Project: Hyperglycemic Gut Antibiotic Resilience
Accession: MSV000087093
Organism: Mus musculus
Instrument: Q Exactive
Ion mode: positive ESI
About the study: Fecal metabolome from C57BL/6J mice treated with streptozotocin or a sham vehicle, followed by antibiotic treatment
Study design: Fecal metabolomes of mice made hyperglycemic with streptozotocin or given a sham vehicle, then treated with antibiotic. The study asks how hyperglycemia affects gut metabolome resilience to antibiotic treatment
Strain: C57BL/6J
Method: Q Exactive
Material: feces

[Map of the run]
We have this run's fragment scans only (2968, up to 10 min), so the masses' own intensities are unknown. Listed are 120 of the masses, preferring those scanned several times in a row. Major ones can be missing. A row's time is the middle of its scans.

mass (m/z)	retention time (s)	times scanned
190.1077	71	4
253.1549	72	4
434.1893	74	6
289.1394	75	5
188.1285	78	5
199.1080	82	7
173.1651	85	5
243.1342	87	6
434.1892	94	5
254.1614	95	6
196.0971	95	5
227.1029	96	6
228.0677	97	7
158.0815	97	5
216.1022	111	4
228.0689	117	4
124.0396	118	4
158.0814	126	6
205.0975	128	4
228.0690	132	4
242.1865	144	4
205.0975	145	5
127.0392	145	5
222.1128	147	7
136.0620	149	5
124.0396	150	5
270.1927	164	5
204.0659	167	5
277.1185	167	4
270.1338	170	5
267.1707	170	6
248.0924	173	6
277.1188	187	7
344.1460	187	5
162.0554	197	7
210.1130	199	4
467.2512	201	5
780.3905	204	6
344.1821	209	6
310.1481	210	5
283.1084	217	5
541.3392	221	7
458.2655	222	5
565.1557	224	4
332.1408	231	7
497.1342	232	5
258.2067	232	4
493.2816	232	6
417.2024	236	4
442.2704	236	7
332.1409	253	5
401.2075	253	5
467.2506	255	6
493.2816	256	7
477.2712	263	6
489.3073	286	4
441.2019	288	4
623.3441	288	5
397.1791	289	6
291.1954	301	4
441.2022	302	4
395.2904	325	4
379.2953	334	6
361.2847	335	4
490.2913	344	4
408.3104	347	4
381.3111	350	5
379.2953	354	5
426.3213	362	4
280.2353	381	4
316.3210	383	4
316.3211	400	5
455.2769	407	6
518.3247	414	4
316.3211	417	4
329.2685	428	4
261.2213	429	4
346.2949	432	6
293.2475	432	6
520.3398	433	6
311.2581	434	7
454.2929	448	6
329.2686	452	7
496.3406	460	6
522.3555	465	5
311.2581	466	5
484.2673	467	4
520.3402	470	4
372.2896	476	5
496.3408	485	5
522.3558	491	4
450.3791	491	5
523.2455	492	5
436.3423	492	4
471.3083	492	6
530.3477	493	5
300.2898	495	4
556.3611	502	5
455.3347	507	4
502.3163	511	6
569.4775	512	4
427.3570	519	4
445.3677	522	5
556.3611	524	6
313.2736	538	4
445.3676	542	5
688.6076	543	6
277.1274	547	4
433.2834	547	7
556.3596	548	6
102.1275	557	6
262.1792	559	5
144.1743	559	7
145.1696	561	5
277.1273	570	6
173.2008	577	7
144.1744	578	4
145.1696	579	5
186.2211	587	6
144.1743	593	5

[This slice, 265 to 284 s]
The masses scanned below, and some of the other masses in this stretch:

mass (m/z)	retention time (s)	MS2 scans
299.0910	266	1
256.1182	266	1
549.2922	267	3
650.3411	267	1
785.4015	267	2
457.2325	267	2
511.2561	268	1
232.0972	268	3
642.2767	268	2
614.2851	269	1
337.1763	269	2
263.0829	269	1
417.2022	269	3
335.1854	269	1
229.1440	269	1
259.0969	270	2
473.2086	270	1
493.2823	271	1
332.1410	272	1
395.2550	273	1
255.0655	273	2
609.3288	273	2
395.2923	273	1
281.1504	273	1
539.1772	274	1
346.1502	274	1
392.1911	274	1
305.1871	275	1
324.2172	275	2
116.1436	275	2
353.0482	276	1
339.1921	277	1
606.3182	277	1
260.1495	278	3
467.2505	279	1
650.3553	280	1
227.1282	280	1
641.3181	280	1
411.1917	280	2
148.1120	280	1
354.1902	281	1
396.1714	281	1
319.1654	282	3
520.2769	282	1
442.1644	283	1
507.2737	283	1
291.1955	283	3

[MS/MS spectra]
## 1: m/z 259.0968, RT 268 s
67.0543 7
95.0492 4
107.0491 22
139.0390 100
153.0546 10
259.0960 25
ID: Ion C15H15O4+, likely [M+H]+ of C15H14O4; structure open. Confidence 0.86.
Structure candidates for C15H14O4 [M+H]+, most likely first:
Apigeniflavan, Oc1ccc(C2CCc3c(O)cc(O)cc3O2)cc1 (13%)
5'-Hydroxyequol, Oc1ccc(C2COc3cc(O)cc(O)c3C2)cc1 (11%)
other (76%)
Fragment ions:
67.0543 = C5H7+
95.0492 = C6H7O+
107.0491 = C7H7O+
139.0390 = C7H7O3+
153.0546 = C8H9O3+
259.0960 = C15H15O4+ (precursor)

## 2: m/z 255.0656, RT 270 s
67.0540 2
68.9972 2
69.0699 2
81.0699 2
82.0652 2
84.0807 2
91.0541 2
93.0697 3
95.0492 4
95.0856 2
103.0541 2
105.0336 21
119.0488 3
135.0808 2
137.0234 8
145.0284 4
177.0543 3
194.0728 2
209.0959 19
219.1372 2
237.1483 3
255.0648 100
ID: Small ions: 103.0541 C8H7+, 91.0541 C7H7+, 84.0807 C5H10N+, 82.0652 C5H8N+, 69.0699 C5H9+, 67.0540 C5H7+.

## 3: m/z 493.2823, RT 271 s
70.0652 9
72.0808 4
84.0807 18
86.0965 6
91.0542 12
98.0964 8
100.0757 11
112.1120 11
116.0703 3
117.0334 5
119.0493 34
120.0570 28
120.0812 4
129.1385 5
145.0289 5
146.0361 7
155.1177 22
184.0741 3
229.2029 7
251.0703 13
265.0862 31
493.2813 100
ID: Ion C28H37N4O4+, likely [M+H]+ of C28H36N4O4; structure open. Confidence 0.75.
Structure candidates for C28H36N4O4 [M+H]+, most likely first:
O=C1C2c3cc(ccc3OC2c2ccc(O)cc2)C2CC(O)=NCCCN1CCCCNCCCN2 (24%)
O=C1CC2NCCCNCCCCN(CCCN1)C(=O)C=Cc1ccc(O)c(c1)Oc1ccc2cc1 (20%)
O=C1CC2NCCCNCCCCN(CCCN1)C(=O)C1c3c(cccc32)OC1c1ccc(O)cc1 (6%)
O=C1CC2NCCCCNCCCN(CCCN1)C(=O)C1c3cc2ccc3OC1c1ccc(O)cc1 (3%)
other (47%)
Fragment ions:
70.0652 = C4H8N+
72.0808 = C4H10N+
84.0807 = C5H10N+
86.0965 = C5H12N+
91.0542 = C7H7+
98.0964 = C6H12N+
100.0757 = C5H10NO+
112.1120 = C7H14N+
116.0703 = C5H10NO2+
117.0334 = C8H5O+
119.0493 = C8H7O+
120.0570 = C8H8O+•
120.0812 = C8H10N+
129.1385 = C7H17N2+
145.0289 = C9H5O2+
146.0361 = C9H6O2+•
155.1177 = C8H15N2O+
229.2029 = C11H25N4O+
251.0703 = C16H11O3+
265.0862 = C17H13O3+
493.2813 = C28H37N4O4+ (precursor)

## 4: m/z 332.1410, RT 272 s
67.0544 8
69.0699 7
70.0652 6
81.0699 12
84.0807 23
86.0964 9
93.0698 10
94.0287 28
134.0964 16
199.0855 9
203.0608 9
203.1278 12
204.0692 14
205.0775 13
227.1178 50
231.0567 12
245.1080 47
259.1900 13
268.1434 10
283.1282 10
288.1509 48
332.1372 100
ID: Precursor loses CO2 to 288.1509. Small ions: 134.0964 C9H12N+, 94.0287 C5H4NO+, 93.0698 C7H9+, 86.0964 C5H12N+, 84.0807 C5H10N+, 81.0699 C6H9+, 70.0652 C4H8N+, 69.0699 C5H9+, 67.0544 C5H7+. Commonly read as 86.0964 (leucine or isoleucine immonium), 84.0807 (lysine or pipecolate immonium), though other structures fit.

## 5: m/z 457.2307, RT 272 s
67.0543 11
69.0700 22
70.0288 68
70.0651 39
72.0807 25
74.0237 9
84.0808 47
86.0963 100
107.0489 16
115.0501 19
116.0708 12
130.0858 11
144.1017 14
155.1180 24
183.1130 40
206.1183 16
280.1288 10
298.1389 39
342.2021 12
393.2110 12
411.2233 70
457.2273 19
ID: Tentative formulas, best first: C20H33N4O8+ 0.10. Small ions: 155.1180 C8H15N2O+, 144.1017 C7H14NO2+, 116.0708 C5H10NO2+, 115.0501 C4H7N2O2+, 107.0489 C7H7O+, 86.0963 C5H12N+, 84.0808 C5H10N+, 74.0237 C2H4NO2+, 72.0807 C4H10N+, 70.0651 C4H8N+, 70.0288 C3H4NO+, 69.0700 C5H9+, 67.0543 C5H7+. Commonly read as 86.0963 (leucine or isoleucine immonium), 84.0808 (lysine or pipecolate immonium), 70.0651 (proline immonium), though other structures fit.

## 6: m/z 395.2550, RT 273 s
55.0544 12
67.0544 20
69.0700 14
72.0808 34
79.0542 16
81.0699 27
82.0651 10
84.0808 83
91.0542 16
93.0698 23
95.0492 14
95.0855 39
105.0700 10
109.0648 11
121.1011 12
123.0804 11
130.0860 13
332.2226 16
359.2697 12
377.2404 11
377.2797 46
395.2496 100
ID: Small ions: 130.0860 C6H12NO2+, 123.0804 C8H11O+, 121.1011 C9H13+, 109.0648 C7H9O+, 105.0700 C8H9+, 95.0855 C7H11+, 95.0492 C6H7O+, 93.0698 C7H9+, 91.0542 C7H7+, 84.0808 C5H10N+, 82.0651 C5H8N+, 81.0699 C6H9+, 79.0542 C6H7+, 72.0808 C4H10N+, 69.0700 C5H9+, 67.0544 C5H7+, 55.0544 C4H7+. Commonly read as 91.0542 (benzyl or tropylium), 84.0808 (lysine or pipecolate immonium), though other structures fit.

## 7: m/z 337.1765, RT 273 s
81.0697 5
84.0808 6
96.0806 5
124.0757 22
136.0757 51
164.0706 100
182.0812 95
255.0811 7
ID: Tentative composition C17H25N2O5+. This ion alone may not settle the call. Confidence 0.66.
Fragment ions:
81.0697 = C6H9+
84.0808 = C5H10N+
96.0806 = C6H10N+
124.0757 = C7H10NO+
136.0757 = C8H10NO+
164.0706 = C9H10NO2+
182.0812 = C9H12NO3+

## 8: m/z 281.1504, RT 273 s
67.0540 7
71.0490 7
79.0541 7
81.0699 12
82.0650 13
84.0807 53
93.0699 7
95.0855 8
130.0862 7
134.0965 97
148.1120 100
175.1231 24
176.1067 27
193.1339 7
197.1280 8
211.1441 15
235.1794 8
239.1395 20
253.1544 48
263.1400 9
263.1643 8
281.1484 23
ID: Ion C14H21N2O4+, likely [M+H]+ of C14H20N2O4; structure open. Confidence 0.78.
Structure candidates for C14H20N2O4 [M+H]+, most likely first:
CC(=O)NC(CCCCn1c(C)ccc1C=O)C(=O)O (in silico) (17%)
other (83%)
Fragment ions:
67.0540 = C5H7+
71.0490 = C4H7O+
79.0541 = C6H7+
81.0699 = C6H9+
82.0650 = C5H8N+
84.0807 = C5H10N+
93.0699 = C7H9+
95.0855 = C7H11+
130.0862 = C6H12NO2+
134.0965 = C9H12N+
148.1120 = C10H14N+
175.1231 = C11H15N2+
176.1067 = C11H14NO+
193.1339 = C11H17N2O+ (C3H4O3 lost)
197.1280 = C10H17N2O2+ (C4H4O2 lost)
211.1441 = C11H19N2O2+ (C3H2O2 lost)
239.1395 = C12H19N2O3+ (C2H2O lost)
253.1544 = C13H21N2O3+ (CO lost)
263.1400 = C14H19N2O3+ (H2O lost)
281.1484 = C14H21N2O4+ (precursor)

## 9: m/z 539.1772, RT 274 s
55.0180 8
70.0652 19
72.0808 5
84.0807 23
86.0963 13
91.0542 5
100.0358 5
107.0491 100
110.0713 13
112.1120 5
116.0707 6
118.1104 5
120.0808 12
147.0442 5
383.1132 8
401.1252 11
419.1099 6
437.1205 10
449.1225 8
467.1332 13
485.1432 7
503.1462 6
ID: Small ions: 120.0808 C8H10N+, 116.0707 C5H10NO2+, 110.0713 C5H8N3+, 107.0491 C7H7O+, 91.0542 C7H7+, 86.0963 C5H12N+, 84.0807 C5H10N+, 72.0808 C4H10N+, 70.0652 C4H8N+, 55.0180 C3H3O+. Commonly read as 84.0807 (lysine or pipecolate immonium), 70.0652 (proline immonium), though other structures fit.

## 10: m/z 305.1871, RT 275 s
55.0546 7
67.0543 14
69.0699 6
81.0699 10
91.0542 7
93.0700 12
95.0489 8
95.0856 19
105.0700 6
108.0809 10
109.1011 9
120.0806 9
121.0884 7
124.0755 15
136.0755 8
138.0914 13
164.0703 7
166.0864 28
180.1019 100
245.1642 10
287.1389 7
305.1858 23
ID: Tentative composition C17H25N2O3+. A better scan would help confirm this. Confidence 0.88.
Fragment ions:
55.0546 = C4H7+
67.0543 = C5H7+
69.0699 = C5H9+
81.0699 = C6H9+
91.0542 = C7H7+
93.0700 = C7H9+
95.0489 = C6H7O+
95.0856 = C7H11+
105.0700 = C8H9+
108.0809 = C7H10N+
109.1011 = C8H13+
120.0806 = C8H10N+
124.0755 = C7H10NO+
136.0755 = C8H10NO+
138.0914 = C8H12NO+
164.0703 = C9H10NO2+
166.0864 = C9H12NO2+
180.1019 = C10H14NO2+
245.1642 = C15H21N2O+ (C2H4O2 lost)
305.1858 = C17H25N2O3+ (precursor)

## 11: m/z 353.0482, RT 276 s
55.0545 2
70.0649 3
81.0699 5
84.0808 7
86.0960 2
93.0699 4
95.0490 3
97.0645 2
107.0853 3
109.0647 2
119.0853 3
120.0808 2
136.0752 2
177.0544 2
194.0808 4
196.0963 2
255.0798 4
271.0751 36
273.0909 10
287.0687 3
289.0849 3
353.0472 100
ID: Tentative formulas, best first: C11H17N2O7S2+ 0.18. Precursor loses SO3 to 273.0909. Small ions: 120.0808 C8H10N+, 119.0853 C9H11+, 109.0647 C7H9O+, 107.0853 C8H11+, 97.0645 C6H9O+, 95.0490 C6H7O+, 93.0699 C7H9+, 86.0960 C5H12N+, 84.0808 C5H10N+, 81.0699 C6H9+, 70.0649 C4H8N+, 55.0545 C4H7+. Commonly read as 84.0808 (lysine or pipecolate immonium), though other structures fit.

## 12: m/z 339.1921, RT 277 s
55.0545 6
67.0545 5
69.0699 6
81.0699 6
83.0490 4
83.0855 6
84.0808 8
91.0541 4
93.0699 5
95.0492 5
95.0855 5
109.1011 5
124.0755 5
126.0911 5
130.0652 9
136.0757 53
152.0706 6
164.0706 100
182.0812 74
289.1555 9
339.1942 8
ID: Tentative composition C17H27N2O5+. This ion alone may not settle the call. Confidence 0.69.
Fragment ions:
55.0545 = C4H7+
67.0545 = C5H7+
69.0699 = C5H9+
81.0699 = C6H9+
83.0490 = C5H7O+
83.0855 = C6H11+
84.0808 = C5H10N+
91.0541 = C7H7+
93.0699 = C7H9+
95.0492 = C6H7O+
95.0855 = C7H11+
109.1011 = C8H13+
124.0755 = C7H10NO+
126.0911 = C7H12NO+
130.0652 = C9H8N+
136.0757 = C8H10NO+
152.0706 = C8H10NO2+
164.0706 = C9H10NO2+
182.0812 = C9H12NO3+
289.1555 = C16H21N2O3+
339.1942 = C17H27N2O5+ (precursor)

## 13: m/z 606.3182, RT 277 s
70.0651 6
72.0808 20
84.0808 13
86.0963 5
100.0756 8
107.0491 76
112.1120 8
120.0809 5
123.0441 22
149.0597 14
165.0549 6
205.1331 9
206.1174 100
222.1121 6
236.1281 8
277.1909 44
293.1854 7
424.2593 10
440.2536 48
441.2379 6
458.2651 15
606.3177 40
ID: Tentative composition C34H44N3O7+. Confidence 0.62.
Structure candidates for C34H43N3O7 [M+H]+, most likely first:
O=C(CCc1ccc(O)cc1)NCCCCN(CCCNC(=O)CCc1ccc(O)cc1)C(=O)CCc1ccc(O)c(O)c1 (in silico) (6%)
O=C(CCc1ccc(O)c(O)c1)NCCCCN(CCCNC(=O)CCc1ccc(O)cc1)C(=O)CCc1ccc(O)cc1 (in silico) (4%)
other (90%)
Fragment ions:
70.0651 = C4H8N+
72.0808 = C4H10N+
84.0808 = C5H10N+
86.0963 = C5H12N+
100.0756 = C5H10NO+
107.0491 = C7H7O+
112.1120 = C7H14N+
120.0809 = C8H10N+
123.0441 = C7H7O2+
149.0597 = C9H9O2+
165.0549 = C9H9O3+
205.1331 = C12H17N2O+
206.1174 = C12H16NO2+
222.1121 = C12H16NO3+
236.1281 = C13H18NO3+
277.1909 = C16H25N2O2+
293.1854 = C16H25N2O3+
424.2593 = C25H34N3O3+
440.2536 = C25H34N3O4+
441.2379 = C25H33N2O5+
458.2651 = C25H36N3O5+
606.3177 = C34H44N3O7+ (precursor)

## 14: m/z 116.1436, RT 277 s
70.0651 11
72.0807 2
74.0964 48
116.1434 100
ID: Ion C7H18N+, likely [M+H]+ of C7H17N; structure open. Confidence 0.89.
Structure candidates for C7H17N [M+H]+, most likely first:
Butylisopropylamine, CCCCNC(C)C (17%)
methanidyl(dipropyl)azanium, [CH2-][NH+](CCC)CCC (3%)
other (80%)
Fragment ions:
72.0807 = C4H10N+ (C3H8 lost)
74.0964 = C4H12N+ (C3H6 lost)
116.1434 = C7H18N+ (precursor)

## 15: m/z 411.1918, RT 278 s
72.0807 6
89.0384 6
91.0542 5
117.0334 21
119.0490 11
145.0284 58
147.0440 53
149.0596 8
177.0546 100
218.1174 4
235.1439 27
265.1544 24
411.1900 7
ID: Likely COc1cc(C=CC(=O)NCCCCNC(=O)C=Cc2ccc(O)cc2)ccc1O (C23H26N2O5, [M+H]+). Confidence 0.73.
Structure candidates for C23H26N2O5 [M+H]+, most likely first:
COc1cc(C=CC(=O)NCCCCNC(=O)C=Cc2ccc(O)cc2)ccc1O (73%)
Coumaroyl feruloylputrescine, COc1cc(C=CC(=O)N(CCCCN)C(=O)C=Cc2ccc(O)cc2)ccc1O (4%)
other (23%)
Fragment ions:
72.0807 = C4H10N+
89.0384 = C7H5+
91.0542 = C7H7+ benzyl/tropylium
117.0334 = C8H5O+
119.0490 = C8H7O+ (piece *C=Cc1ccc(O)cc1)
145.0284 = C9H5O2+
147.0440 = C9H7O2+ coumaroyl acylium
149.0596 = C9H9O2+
177.0546 = C10H9O3+ feruloyl acylium
218.1174 = C13H16NO2+ (piece *CCCCNC(=O)C=Cc1ccc(O)cc1)
235.1439 = C13H19N2O2+ (piece *NCCCCNC(=O)C=Cc1ccc(O)cc1)
265.1544 = C14H21N2O3+
411.1900 = C23H27N2O5+ (precursor)

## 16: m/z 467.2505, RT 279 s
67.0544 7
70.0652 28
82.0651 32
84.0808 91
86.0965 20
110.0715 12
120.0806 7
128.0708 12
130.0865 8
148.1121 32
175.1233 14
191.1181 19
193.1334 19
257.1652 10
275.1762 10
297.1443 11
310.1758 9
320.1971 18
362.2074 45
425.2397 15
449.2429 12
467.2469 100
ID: Tentative formulas, best first: C22H35N4O7+ 0.63. If right, neutral C22H34N4O7, [M+H]+. Under C22H35N4O7+: peaks explained: 425.2397 C20H33N4O6+, 362.2074 C19H28N3O4+, 320.1971 C17H26N3O3+, 310.1758 C15H24N3O4+, 297.1443 C14H21N2O5+, 275.1762 C16H23N2O2+, 257.1652 C16H21N2O+, 193.1334 C11H17N2O+, 191.1181 C11H15N2O+, 175.1233 C11H15N2+, 148.1121 C10H14N+, 130.0865 C6H12NO2+, 128.0708 C6H10NO2+, 120.0806 C8H10N+, 110.0715 C5H8N3+, 86.0965 C5H12N+, 84.0808 C5H10N+, 82.0651 C5H8N+, 70.0652 C4H8N+, 67.0544 C5H7+. Precursor loses C2H2O to 425.2397.

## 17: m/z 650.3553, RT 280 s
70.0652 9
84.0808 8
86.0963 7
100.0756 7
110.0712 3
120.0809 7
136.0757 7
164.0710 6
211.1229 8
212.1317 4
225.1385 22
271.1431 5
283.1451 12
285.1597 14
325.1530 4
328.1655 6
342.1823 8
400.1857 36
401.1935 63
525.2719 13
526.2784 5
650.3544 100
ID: Tentative composition C35H48N5O7+. Confidence 0.56.
Fragment ions:
70.0652 = C4H8N+
84.0808 = C5H10N+
86.0963 = C5H12N+
100.0756 = C5H10NO+
110.0712 = C5H8N3+
120.0809 = C8H10N+
136.0757 = C8H10NO+
164.0710 = C9H10NO2+
211.1229 = C14H15N2+
225.1385 = C15H17N2+
271.1431 = C16H19N2O2+
283.1451 = C17H19N2O2+
285.1597 = C17H21N2O2+
328.1655 = C18H22N3O3+
400.1857 = C21H26N3O5+
401.1935 = C21H27N3O5+•
650.3544 = C35H48N5O7+ (precursor)

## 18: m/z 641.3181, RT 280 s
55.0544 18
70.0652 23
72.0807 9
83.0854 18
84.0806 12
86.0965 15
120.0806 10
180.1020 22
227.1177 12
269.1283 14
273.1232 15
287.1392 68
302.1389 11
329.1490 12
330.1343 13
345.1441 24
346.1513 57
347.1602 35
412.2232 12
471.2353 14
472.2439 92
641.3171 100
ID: Small ions: 120.0806 C8H10N+, 86.0965 C5H12N+, 84.0806 C5H10N+, 83.0854 C6H11+, 72.0807 C4H10N+, 70.0652 C4H8N+, 55.0544 C4H7+. Commonly read as 86.0965 (leucine or isoleucine immonium), 70.0652 (proline immonium), though other structures fit.

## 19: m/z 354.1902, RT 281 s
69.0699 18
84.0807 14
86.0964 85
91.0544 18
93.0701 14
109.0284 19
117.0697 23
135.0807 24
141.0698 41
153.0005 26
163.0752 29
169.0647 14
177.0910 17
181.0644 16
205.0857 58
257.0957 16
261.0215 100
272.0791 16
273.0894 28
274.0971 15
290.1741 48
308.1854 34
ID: Ion C18H28NO6+, likely [M+H]+ of C18H27NO6; structure open. A better scan would help confirm this. Confidence 0.77.
Structure candidates for C18H27NO6 [M+H]+, most likely first:
CCC(C)C(NC(=O)CC1CCC(=O)C1CC=CCC(=O)O)C(=O)O (31%)
other (69%)
Fragment ions:
69.0699 = C5H9+
84.0807 = C5H10N+
86.0964 = C5H12N+
91.0544 = C7H7+
93.0701 = C7H9+
109.0284 = C6H5O2+
117.0697 = C9H9+
135.0807 = C9H11O+
141.0698 = C11H9+
163.0752 = C10H11O2+
169.0647 = C12H9O+
177.0910 = C11H13O2+
181.0644 = C13H9O+
205.0857 = C12H13O3+
290.1741 = C17H24NO3+ (CH2O2 + H2O lost)
308.1854 = C17H26NO4+ (CH2O2 lost)

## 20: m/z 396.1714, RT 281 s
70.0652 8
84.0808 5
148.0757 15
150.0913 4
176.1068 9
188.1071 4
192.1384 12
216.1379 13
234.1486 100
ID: Tentative formulas, best first: C25H22N3O2+ 0.17; C24H27ClNO2+ 0.10. Small ions: 70.0652 C4H8N+.

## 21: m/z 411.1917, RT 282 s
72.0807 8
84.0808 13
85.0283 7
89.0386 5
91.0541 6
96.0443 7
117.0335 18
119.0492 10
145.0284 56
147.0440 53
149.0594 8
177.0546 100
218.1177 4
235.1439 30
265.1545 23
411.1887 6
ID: Likely COc1cc(C=CC(=O)NCCCCNC(=O)C=Cc2ccc(O)cc2)ccc1O (C23H26N2O5, [M+H]+). Confidence 0.72.
Structure candidates for C23H26N2O5 [M+H]+, most likely first:
COc1cc(C=CC(=O)NCCCCNC(=O)C=Cc2ccc(O)cc2)ccc1O (72%)
Coumaroyl feruloylputrescine, COc1cc(C=CC(=O)N(CCCCN)C(=O)C=Cc2ccc(O)cc2)ccc1O (4%)
other (24%)
Fragment ions:
72.0807 = C4H10N+
84.0808 = C5H10N+
85.0283 = C4H5O2+
89.0386 = C7H5+
91.0541 = C7H7+ benzyl/tropylium
96.0443 = C5H6NO+
117.0335 = C8H5O+
119.0492 = C8H7O+ (piece *C=Cc1ccc(O)cc1)
145.0284 = C9H5O2+
147.0440 = C9H7O2+ coumaroyl acylium
149.0594 = C9H9O2+
177.0546 = C10H9O3+ feruloyl acylium
218.1177 = C13H16NO2+ (piece *CCCCNC(=O)C=Cc1ccc(O)cc1)
235.1439 = C13H19N2O2+ (piece *NCCCCNC(=O)C=Cc1ccc(O)cc1)
265.1545 = C14H21N2O3+
411.1887 = C23H27N2O5+ (precursor)

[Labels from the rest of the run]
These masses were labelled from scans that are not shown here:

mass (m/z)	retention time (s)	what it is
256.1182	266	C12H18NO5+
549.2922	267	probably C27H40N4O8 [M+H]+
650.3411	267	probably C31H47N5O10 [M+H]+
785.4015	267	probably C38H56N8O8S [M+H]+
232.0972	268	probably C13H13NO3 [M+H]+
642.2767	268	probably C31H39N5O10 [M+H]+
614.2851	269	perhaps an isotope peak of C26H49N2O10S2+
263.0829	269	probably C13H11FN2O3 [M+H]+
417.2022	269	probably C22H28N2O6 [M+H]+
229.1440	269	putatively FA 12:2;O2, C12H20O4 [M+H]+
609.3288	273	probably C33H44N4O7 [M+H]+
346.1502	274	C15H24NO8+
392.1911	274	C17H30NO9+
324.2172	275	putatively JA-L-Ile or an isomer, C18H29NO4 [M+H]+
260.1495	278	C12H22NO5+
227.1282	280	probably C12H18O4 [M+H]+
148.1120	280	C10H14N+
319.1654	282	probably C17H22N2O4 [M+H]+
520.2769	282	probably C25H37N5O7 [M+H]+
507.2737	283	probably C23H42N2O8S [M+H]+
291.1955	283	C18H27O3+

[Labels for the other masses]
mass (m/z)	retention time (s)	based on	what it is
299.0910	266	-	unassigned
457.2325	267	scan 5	unassigned
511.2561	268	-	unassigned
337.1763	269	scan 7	tentatively C17H25N2O5+
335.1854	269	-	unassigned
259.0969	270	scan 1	probably C15H14O4 [M+H]+
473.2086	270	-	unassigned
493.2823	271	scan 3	probably C28H36N4O4 [M+H]+
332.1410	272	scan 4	unassigned
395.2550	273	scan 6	unassigned
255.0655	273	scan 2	unassigned
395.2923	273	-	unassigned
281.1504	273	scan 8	probably C14H20N2O4 [M+H]+
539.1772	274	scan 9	unassigned
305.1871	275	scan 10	tentatively C17H25N2O3+
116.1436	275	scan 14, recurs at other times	probably C7H17N [M+H]+ (perhaps background, or a peak's tail)
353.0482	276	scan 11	unassigned
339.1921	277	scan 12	tentatively C17H27N2O5+
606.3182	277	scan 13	tentatively C34H44N3O7+
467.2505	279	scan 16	unassigned
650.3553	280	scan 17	tentatively C35H48N5O7+
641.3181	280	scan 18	unassigned
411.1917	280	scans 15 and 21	likely COc1cc(C=CC(=O)NCCCCNC(=O)C=Cc2ccc(O)cc2)ccc1O, C23H26N2O5 [M+H]+
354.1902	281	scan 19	probably C18H27NO6 [M+H]+
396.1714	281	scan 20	unassigned
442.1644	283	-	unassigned